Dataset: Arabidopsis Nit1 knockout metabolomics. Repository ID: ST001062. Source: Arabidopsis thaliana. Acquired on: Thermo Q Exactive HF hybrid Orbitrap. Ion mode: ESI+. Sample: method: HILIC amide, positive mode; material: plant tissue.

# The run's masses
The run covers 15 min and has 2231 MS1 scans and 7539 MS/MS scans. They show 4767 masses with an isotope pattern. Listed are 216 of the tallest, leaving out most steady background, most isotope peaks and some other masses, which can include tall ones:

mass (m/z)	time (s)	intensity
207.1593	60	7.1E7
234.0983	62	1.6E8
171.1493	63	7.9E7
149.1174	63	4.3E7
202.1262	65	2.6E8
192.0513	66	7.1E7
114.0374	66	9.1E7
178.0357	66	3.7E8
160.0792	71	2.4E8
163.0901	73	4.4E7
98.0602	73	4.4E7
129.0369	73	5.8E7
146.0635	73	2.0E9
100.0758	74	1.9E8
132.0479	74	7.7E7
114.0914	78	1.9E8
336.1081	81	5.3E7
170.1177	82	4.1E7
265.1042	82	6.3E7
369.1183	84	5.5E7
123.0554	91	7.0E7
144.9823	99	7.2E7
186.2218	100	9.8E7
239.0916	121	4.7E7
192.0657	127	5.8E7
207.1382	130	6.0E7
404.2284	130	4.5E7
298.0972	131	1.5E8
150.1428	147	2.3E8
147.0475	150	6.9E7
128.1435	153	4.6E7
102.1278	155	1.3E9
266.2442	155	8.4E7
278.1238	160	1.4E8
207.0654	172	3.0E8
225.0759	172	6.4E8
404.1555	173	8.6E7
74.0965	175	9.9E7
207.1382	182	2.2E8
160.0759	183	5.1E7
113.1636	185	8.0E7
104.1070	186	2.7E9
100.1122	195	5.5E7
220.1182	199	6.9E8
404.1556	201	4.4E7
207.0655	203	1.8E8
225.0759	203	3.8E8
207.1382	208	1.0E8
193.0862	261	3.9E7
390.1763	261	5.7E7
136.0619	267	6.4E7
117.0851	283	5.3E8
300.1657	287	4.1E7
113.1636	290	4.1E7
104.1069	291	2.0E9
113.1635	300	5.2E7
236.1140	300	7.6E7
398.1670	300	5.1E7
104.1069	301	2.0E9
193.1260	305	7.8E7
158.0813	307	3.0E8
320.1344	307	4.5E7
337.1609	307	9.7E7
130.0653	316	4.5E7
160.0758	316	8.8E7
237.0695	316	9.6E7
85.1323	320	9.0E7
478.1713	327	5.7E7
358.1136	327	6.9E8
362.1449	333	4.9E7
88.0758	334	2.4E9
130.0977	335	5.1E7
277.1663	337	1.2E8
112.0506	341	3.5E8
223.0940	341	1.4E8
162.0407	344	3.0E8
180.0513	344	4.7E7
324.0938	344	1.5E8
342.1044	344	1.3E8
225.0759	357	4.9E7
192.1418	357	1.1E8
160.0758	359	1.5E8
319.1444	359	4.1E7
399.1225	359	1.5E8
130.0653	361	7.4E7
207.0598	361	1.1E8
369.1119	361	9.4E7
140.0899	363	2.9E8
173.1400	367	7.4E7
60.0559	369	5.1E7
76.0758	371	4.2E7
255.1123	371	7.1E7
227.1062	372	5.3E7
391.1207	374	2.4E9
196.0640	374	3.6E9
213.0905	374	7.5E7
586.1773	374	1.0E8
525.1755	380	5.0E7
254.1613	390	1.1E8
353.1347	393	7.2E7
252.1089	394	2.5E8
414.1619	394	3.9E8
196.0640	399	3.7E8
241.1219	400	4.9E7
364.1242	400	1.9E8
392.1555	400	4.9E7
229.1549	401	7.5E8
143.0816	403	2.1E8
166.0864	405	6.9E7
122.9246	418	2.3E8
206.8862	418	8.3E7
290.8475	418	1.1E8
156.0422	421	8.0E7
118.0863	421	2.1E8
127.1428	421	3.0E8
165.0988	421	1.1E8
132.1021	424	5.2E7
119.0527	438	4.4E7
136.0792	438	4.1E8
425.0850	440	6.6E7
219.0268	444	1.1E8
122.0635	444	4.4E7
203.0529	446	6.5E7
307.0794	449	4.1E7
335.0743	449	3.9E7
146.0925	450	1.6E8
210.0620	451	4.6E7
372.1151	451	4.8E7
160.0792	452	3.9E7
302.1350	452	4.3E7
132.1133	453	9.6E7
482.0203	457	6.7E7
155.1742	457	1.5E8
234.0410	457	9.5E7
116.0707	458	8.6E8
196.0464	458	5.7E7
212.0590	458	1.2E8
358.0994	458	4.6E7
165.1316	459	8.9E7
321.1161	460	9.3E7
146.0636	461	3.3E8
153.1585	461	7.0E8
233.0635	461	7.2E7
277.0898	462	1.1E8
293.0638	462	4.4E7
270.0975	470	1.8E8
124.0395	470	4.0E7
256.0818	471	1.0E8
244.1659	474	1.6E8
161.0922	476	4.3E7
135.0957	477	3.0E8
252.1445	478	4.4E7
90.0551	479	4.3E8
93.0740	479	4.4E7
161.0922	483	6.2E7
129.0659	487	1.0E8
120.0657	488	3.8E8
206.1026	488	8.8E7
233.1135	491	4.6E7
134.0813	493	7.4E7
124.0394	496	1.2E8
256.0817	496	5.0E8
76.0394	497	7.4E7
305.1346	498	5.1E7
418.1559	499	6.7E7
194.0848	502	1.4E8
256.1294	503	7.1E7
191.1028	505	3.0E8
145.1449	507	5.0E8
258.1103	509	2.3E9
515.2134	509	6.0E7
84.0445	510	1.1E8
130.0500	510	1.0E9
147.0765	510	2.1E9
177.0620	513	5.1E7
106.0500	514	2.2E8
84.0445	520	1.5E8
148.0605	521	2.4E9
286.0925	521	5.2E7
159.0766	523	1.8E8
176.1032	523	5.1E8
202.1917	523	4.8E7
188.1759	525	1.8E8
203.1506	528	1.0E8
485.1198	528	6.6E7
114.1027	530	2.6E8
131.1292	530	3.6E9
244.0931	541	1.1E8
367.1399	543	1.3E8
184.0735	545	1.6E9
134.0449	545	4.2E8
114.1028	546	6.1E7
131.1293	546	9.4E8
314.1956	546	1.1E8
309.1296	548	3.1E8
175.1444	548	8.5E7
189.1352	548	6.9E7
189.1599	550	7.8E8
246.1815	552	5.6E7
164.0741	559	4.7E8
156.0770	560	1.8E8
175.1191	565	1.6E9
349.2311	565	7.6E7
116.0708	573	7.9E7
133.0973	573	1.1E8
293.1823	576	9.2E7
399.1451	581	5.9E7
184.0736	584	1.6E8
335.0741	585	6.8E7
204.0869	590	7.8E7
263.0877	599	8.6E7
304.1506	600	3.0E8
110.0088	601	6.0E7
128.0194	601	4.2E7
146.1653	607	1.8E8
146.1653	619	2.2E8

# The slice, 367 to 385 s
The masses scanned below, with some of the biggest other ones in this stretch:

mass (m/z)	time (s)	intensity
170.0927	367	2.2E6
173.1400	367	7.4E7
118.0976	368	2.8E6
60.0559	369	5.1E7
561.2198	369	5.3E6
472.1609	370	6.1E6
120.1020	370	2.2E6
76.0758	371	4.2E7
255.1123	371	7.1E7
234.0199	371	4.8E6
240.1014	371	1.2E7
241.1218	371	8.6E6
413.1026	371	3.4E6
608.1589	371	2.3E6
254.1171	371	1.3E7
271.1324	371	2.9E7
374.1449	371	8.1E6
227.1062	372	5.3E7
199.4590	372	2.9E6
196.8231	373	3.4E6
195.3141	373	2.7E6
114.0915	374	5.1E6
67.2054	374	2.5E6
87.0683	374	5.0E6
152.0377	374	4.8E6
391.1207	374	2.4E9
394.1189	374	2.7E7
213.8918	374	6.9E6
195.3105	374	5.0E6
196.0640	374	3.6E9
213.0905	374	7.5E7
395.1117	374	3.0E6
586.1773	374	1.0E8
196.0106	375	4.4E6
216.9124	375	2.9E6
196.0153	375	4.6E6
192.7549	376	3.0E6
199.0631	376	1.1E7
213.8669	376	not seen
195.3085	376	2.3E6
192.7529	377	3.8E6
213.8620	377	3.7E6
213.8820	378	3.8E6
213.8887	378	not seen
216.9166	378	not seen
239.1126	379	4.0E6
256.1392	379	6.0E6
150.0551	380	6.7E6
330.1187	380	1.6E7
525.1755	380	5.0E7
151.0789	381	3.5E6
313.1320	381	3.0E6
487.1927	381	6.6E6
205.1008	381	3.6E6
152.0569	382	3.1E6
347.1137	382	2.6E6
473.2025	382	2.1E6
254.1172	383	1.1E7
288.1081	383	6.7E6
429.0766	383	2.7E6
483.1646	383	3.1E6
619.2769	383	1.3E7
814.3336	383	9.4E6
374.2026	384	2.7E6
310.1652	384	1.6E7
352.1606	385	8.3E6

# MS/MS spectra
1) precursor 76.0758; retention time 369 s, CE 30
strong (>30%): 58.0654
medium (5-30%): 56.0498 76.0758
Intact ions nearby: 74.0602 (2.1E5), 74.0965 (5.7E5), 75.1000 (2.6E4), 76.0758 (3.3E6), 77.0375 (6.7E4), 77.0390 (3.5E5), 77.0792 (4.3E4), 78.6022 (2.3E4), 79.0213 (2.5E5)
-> Likely N-Methylethanolamine, CNCCO (C3H9NO, [M+H]+).
Peaks: m/z 76.0758 C3H10NO+ (precursor); m/z 58.0654 C3H8N+
Structure candidates for C3H9NO [M+H]+, most likely first: N-Methylethanolamine, CNCCO: 0.74; Trimethylamine N-oxide, C[N+](C)(C)[O-]: 0.04; other: 0.22

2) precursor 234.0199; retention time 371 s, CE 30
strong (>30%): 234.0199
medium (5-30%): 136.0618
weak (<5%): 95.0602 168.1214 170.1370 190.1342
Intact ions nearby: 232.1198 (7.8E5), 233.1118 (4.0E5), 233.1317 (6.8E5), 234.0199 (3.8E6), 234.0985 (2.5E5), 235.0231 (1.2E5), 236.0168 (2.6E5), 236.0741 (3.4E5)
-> Tentative composition C6H13KNO4S+. Another ion of the same compound would help confirm this.

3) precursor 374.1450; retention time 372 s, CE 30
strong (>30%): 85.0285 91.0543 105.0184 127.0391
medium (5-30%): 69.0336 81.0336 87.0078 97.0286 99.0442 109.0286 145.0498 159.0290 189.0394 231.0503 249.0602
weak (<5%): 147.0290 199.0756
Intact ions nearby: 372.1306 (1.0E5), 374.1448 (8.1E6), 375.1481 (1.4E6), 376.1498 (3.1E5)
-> Tentatively O=C(O)CC(=O)OCC1OC(OCc2ccccc2)C(O)C(O)C1O or a related isomer (C16H20O9, [M+NH4]+).
Peaks: m/z 249.0602 C9H13O8+; m/z 231.0503 C9H11O7+; m/z 189.0394 C7H9O6+; m/z 159.0290 C6H7O5+; m/z 145.0498 C6H9O4+; m/z 127.0391 C6H7O3+; m/z 109.0286 C6H5O2+; m/z 105.0184 C3H5O4+; m/z 99.0442 C5H7O2+; m/z 97.0286 C5H5O2+; m/z 91.0543 C7H7+; m/z 87.0078 C3H3O3+; m/z 85.0285 C4H5O2+; m/z 81.0336 C5H5O+; m/z 69.0336 C4H5O+

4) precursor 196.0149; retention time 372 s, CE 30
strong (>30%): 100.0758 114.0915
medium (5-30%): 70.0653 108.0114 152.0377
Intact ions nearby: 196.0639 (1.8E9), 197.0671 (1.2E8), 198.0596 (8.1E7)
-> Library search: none. No confident formula. The spectrum may be mixed.

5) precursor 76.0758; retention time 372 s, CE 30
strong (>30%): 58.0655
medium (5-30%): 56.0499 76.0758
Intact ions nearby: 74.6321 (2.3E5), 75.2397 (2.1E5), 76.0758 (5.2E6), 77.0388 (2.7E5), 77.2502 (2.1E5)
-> Likely N-Methylethanolamine, CNCCO (C3H9NO, [M+H]+). Class: Organonitrogen compounds.
Peaks: m/z 76.0758 C3H10NO+ (precursor); m/z 58.0655 C3H8N+
Structure candidates for C3H9NO [M+H]+, most likely first: N-Methylethanolamine, CNCCO: 0.74; Trimethylamine N-oxide, C[N+](C)(C)[O-]: 0.04; other: 0.22

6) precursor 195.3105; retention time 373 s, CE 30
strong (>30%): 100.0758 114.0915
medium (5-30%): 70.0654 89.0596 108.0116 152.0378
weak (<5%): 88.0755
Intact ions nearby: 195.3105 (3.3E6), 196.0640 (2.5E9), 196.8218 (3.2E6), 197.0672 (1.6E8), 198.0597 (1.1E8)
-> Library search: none. No confident formula.

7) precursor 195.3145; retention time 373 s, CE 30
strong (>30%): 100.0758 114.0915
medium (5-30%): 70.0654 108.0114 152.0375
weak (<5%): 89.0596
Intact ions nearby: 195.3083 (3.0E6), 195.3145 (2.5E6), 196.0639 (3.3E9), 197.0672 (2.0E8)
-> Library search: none. No confident formula. The spectrum may be mixed.

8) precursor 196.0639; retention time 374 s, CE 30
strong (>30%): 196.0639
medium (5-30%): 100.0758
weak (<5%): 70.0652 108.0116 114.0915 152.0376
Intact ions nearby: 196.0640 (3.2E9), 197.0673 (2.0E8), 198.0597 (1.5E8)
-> Level 2: MES | C6H13NO4S | [M+H]+ | O=S(=O)(O)CCN1CCOCC1.
Peaks: m/z 196.0639 C6H14NO4S+ (precursor); m/z 152.0376 C4H10NO3S+; m/z 114.0915 C6H12NO+ (*CCN1CCOCC1); m/z 108.0116 C2H6NO2S+; m/z 100.0758 C5H10NO+ methylene-morpholinium; m/z 70.0652 C4H8N+

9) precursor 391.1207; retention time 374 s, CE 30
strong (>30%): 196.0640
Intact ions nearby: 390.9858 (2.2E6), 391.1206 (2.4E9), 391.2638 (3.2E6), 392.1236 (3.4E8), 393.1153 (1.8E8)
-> Elutes with scan 8, and together they fit one molecule, C6H13NO4S, as [M+H]+ there and [2M+H]+ here. Likely MES, O=S(=O)(O)CCN1CCOCC1 (C6H13NO4S, [2M+H]+). Another ion of the same compound would help confirm this.
Peaks: m/z 196.0640 C6H14NO4S+

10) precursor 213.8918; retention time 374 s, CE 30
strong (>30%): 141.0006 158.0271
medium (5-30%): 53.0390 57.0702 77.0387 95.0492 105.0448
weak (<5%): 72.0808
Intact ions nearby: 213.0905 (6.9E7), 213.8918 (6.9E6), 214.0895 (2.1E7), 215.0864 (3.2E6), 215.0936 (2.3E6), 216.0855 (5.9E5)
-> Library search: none. No confident formula. The spectrum may be mixed.

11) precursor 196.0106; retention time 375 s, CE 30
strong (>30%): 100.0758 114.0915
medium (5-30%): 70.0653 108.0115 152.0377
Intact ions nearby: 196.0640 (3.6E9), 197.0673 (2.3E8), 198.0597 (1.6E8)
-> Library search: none. No confident formula. The spectrum may be mixed.

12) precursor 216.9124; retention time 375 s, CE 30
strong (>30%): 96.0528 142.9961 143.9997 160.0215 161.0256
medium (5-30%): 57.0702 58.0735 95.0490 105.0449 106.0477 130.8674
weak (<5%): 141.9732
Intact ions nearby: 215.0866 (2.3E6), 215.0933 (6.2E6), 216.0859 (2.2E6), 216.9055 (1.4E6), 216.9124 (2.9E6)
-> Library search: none. No confident formula.

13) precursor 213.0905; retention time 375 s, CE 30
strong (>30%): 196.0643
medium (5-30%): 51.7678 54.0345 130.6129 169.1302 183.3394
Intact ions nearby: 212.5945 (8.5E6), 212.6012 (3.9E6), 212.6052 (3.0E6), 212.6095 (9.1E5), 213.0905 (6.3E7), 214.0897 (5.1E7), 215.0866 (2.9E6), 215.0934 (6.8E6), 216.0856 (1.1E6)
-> Comes out with scan 8, and the two masses fit one molecule, C6H13NO4S, as [M+H]+ there and [M+NH4]+ here. That would make the ion C6H17N2O4S+.
Peaks: m/z 196.0643 C6H14NO4S+; m/z 54.0345 C3H4N+

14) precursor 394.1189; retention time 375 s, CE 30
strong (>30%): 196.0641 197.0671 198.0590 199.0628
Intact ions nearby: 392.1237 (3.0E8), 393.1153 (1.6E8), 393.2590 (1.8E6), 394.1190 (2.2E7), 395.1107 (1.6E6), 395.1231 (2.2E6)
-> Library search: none. No confident formula.

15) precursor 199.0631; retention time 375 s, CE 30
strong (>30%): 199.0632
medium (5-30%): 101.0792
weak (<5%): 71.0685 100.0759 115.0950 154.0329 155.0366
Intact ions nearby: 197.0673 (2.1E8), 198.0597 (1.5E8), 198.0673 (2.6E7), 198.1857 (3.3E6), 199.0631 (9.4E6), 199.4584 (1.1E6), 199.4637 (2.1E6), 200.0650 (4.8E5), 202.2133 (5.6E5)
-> The ion is C6H13FNO3S+. What was isolated is the M+1 isotope of that ion.

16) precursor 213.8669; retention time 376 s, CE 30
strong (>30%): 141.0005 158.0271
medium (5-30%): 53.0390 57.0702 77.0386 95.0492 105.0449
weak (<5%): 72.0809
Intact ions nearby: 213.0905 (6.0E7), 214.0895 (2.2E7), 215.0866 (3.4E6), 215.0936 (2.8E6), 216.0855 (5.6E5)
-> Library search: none. No confident formula.

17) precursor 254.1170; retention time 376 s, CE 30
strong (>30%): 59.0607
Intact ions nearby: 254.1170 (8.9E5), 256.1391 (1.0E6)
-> Tentative composition C8H20N3O4S+. A better scan would help confirm this.
Peaks: m/z 59.0607 C2H7N2+

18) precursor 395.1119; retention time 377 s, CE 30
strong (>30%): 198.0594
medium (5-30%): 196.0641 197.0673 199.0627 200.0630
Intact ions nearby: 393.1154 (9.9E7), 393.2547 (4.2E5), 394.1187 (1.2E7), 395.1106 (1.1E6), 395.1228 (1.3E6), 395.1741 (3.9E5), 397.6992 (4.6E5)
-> Tentatively 2-morpholin-4-ylethanesulfonyl fluoride, O=S(=O)(F)CCN1CCOCC1 (C6H12FNO3S, [2M+H]+). Another ion of the same compound would help confirm this. The spectrum may be mixed.
Peaks: m/z 196.0641 C6H14NO4S+

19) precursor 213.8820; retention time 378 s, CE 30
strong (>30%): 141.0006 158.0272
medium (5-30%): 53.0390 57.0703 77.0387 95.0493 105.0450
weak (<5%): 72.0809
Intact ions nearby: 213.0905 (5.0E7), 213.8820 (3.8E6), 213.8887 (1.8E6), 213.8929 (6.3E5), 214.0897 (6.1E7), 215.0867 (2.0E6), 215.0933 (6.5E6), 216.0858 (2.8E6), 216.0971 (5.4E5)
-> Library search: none. No confident formula. The spectrum may be mixed.

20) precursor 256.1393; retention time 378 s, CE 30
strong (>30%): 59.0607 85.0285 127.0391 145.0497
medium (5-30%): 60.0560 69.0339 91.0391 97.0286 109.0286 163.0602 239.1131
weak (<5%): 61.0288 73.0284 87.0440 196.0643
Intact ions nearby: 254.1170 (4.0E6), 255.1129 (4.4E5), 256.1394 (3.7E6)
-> Tentatively 2-Hydroxypropyl beta-D-glucopyranoside, CC(O)COC1OC(CO)C(O)C(O)C1O or a related isomer (C9H18O7, [M+NH4]+).
Peaks: m/z 239.1131 C9H19O7+; m/z 163.0602 C6H11O5+; m/z 145.0497 C6H9O4+; m/z 127.0391 C6H7O3+; m/z 109.0286 C6H5O2+; m/z 97.0286 C5H5O2+; m/z 91.0391 C3H7O3+; m/z 85.0285 C4H5O2+; m/z 69.0339 C4H5O+; m/z 61.0288 C2H5O2+
Structure candidates for C9H18O7 [M+NH4]+, most likely first: 2-Hydroxypropyl beta-D-glucopyranoside, CC(O)COC1OC(CO)C(O)C(O)C1O: 0.24; other: 0.76

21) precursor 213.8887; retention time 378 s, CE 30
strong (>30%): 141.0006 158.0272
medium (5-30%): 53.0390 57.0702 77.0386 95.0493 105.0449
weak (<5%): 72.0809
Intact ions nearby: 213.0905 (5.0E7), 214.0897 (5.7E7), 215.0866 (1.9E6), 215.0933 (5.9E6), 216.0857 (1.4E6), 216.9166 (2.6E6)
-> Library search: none. No confident formula.

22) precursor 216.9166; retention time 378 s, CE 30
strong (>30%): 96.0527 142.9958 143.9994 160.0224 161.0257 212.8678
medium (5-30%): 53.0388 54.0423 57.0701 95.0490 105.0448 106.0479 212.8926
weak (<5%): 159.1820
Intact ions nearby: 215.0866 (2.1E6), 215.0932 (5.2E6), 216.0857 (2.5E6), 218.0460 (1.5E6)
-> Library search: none. No confident formula.

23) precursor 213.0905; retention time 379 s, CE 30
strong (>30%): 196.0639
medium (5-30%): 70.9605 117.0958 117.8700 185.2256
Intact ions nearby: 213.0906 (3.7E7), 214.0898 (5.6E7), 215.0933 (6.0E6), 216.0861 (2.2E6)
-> Elutes with scan 8, and together they fit one molecule, C6H13NO4S, as [M+H]+ there and [M+NH4]+ here. Going by this scan only: Tentative composition C9H14ClN4+.
Peaks: m/z 196.0639 C9H11ClN3+

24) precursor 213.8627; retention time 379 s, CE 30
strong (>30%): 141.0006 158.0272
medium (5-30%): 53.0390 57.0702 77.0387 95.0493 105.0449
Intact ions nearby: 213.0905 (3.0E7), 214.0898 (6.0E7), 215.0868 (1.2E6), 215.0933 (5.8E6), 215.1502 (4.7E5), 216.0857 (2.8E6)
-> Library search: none. No confident formula.

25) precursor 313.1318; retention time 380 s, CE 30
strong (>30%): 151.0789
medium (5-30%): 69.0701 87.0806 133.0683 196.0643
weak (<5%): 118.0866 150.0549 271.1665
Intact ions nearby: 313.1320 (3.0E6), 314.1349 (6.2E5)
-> Ion C12H25O7S+, likely [M+H]+ of C12H24O7S; structure open.
Peaks: m/z 151.0789 C6H15O2S+; m/z 133.0683 C6H13OS+; m/z 87.0806 C5H11O+; m/z 69.0701 C5H9+
Structure candidates for C12H24O7S [M+H]+, most likely first: C[S+]([O-])CCCCCOC1OC(CO)C(O)C(O)C1O (in silico): 0.14; other: 0.86

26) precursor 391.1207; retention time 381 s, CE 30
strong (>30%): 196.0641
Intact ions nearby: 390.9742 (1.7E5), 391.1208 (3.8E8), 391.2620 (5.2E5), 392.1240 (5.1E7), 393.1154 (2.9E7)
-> Appears at about the same time as scan 8, and the two masses fit one molecule, C6H13NO4S, as [M+H]+ there and [2M+H]+ here. Likely MES, O=S(=O)(O)CCN1CCOCC1 (C6H13NO4S, [2M+H]+). Another ion of the same compound would help confirm this.
Peaks: m/z 196.0641 C6H14NO4S+

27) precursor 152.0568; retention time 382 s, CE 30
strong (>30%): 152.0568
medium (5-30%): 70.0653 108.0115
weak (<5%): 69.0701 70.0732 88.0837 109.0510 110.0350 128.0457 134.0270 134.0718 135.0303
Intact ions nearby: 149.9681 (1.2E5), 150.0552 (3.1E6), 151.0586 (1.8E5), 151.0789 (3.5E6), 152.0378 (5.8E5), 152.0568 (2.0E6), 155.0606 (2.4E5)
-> The ion is C5H6N5O+.

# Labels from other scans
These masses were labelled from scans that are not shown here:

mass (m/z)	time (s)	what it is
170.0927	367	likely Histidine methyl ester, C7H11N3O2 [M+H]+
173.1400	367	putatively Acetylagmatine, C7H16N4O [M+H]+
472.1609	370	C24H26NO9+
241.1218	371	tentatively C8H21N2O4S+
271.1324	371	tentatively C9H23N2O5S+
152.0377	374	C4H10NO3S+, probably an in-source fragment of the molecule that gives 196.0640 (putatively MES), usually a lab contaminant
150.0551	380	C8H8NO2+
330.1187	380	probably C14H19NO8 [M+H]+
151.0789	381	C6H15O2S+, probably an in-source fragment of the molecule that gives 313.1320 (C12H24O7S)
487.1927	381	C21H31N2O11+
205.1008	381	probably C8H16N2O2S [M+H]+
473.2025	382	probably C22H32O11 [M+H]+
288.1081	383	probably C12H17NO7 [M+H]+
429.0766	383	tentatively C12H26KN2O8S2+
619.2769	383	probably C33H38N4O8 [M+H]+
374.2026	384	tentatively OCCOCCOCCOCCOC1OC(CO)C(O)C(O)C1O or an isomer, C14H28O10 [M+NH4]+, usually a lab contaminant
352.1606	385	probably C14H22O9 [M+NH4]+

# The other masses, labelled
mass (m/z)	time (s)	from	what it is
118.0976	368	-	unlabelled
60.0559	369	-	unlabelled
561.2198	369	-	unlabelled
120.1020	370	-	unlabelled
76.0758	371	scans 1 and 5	likely N-Methylethanolamine, C3H9NO [M+H]+
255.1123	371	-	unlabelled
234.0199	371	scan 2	tentatively C6H13KNO4S+
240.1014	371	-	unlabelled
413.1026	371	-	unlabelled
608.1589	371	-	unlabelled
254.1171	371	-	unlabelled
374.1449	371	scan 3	tentatively O=C(O)CC(=O)OCC1OC(OCc2ccccc2)C(O)C(O)C1O or an isomer, C16H20O9 [M+NH4]+
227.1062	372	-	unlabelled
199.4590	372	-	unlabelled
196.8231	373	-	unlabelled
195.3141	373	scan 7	unlabelled
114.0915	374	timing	probably an in-source fragment of the molecule that gives 196.0640 (putatively MES), usually a lab contaminant
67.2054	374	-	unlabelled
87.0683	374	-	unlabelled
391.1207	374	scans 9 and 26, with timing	probably [2M+H]+ of the molecule that gives 196.0640 (putatively MES), usually a lab contaminant
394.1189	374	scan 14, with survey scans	probably an isotope peak of 391.1207
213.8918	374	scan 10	unlabelled
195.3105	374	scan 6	unlabelled
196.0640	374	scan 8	putatively MES, C6H13NO4S [M+H]+, usually a lab contaminant
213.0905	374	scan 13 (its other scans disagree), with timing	probably [M+NH4]+ of the molecule that gives 196.0640 (putatively MES), usually a lab contaminant
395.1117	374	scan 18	tentatively 2-morpholin-4-ylethanesulfonyl fluoride, C6H12FNO3S [2M+H]+ (the spectrum may be mixed)
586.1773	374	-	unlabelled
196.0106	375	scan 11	unlabelled
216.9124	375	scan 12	unlabelled
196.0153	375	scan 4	unlabelled
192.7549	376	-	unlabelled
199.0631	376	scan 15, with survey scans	probably an isotope peak of 196.0640
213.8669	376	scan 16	unlabelled
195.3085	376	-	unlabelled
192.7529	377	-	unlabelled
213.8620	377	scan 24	unlabelled
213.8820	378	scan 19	unlabelled
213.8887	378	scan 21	unlabelled
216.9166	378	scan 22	unlabelled
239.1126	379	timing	probably [M+H]+ of the molecule that gives 256.1392 (tentatively 2-Hydroxypropyl beta-D-glucopyranoside or an isomer)
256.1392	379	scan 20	tentatively 2-Hydroxypropyl beta-D-glucopyranoside or an isomer, C9H18O7 [M+NH4]+
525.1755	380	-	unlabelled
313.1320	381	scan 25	probably C12H24O7S [M+H]+
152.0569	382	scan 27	probably C5H6N5O+
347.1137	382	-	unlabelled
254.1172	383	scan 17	tentatively C8H20N3O4S+
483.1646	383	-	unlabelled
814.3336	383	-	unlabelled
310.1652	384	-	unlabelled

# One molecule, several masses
- At 374 s, 5 masses probably come from one molecule, putatively MES (C6H13NO4S), usually a lab contaminant: 196.0640 [M+H]+, 213.0905 [M+NH4]+, 391.1207 [2M+H]+, 114.0915 fragment and 152.0377 fragment.
- At 379 s, 2 masses probably come from one molecule, tentatively 2-Hydroxypropyl beta-D-glucopyranoside or an isomer (C9H18O7): 256.1392 [M+NH4]+ and 239.1126 [M+H]+.
- At 381 s, 2 masses probably come from one molecule, C12H24O7S: 313.1320 [M+H]+ and 151.0789 fragment.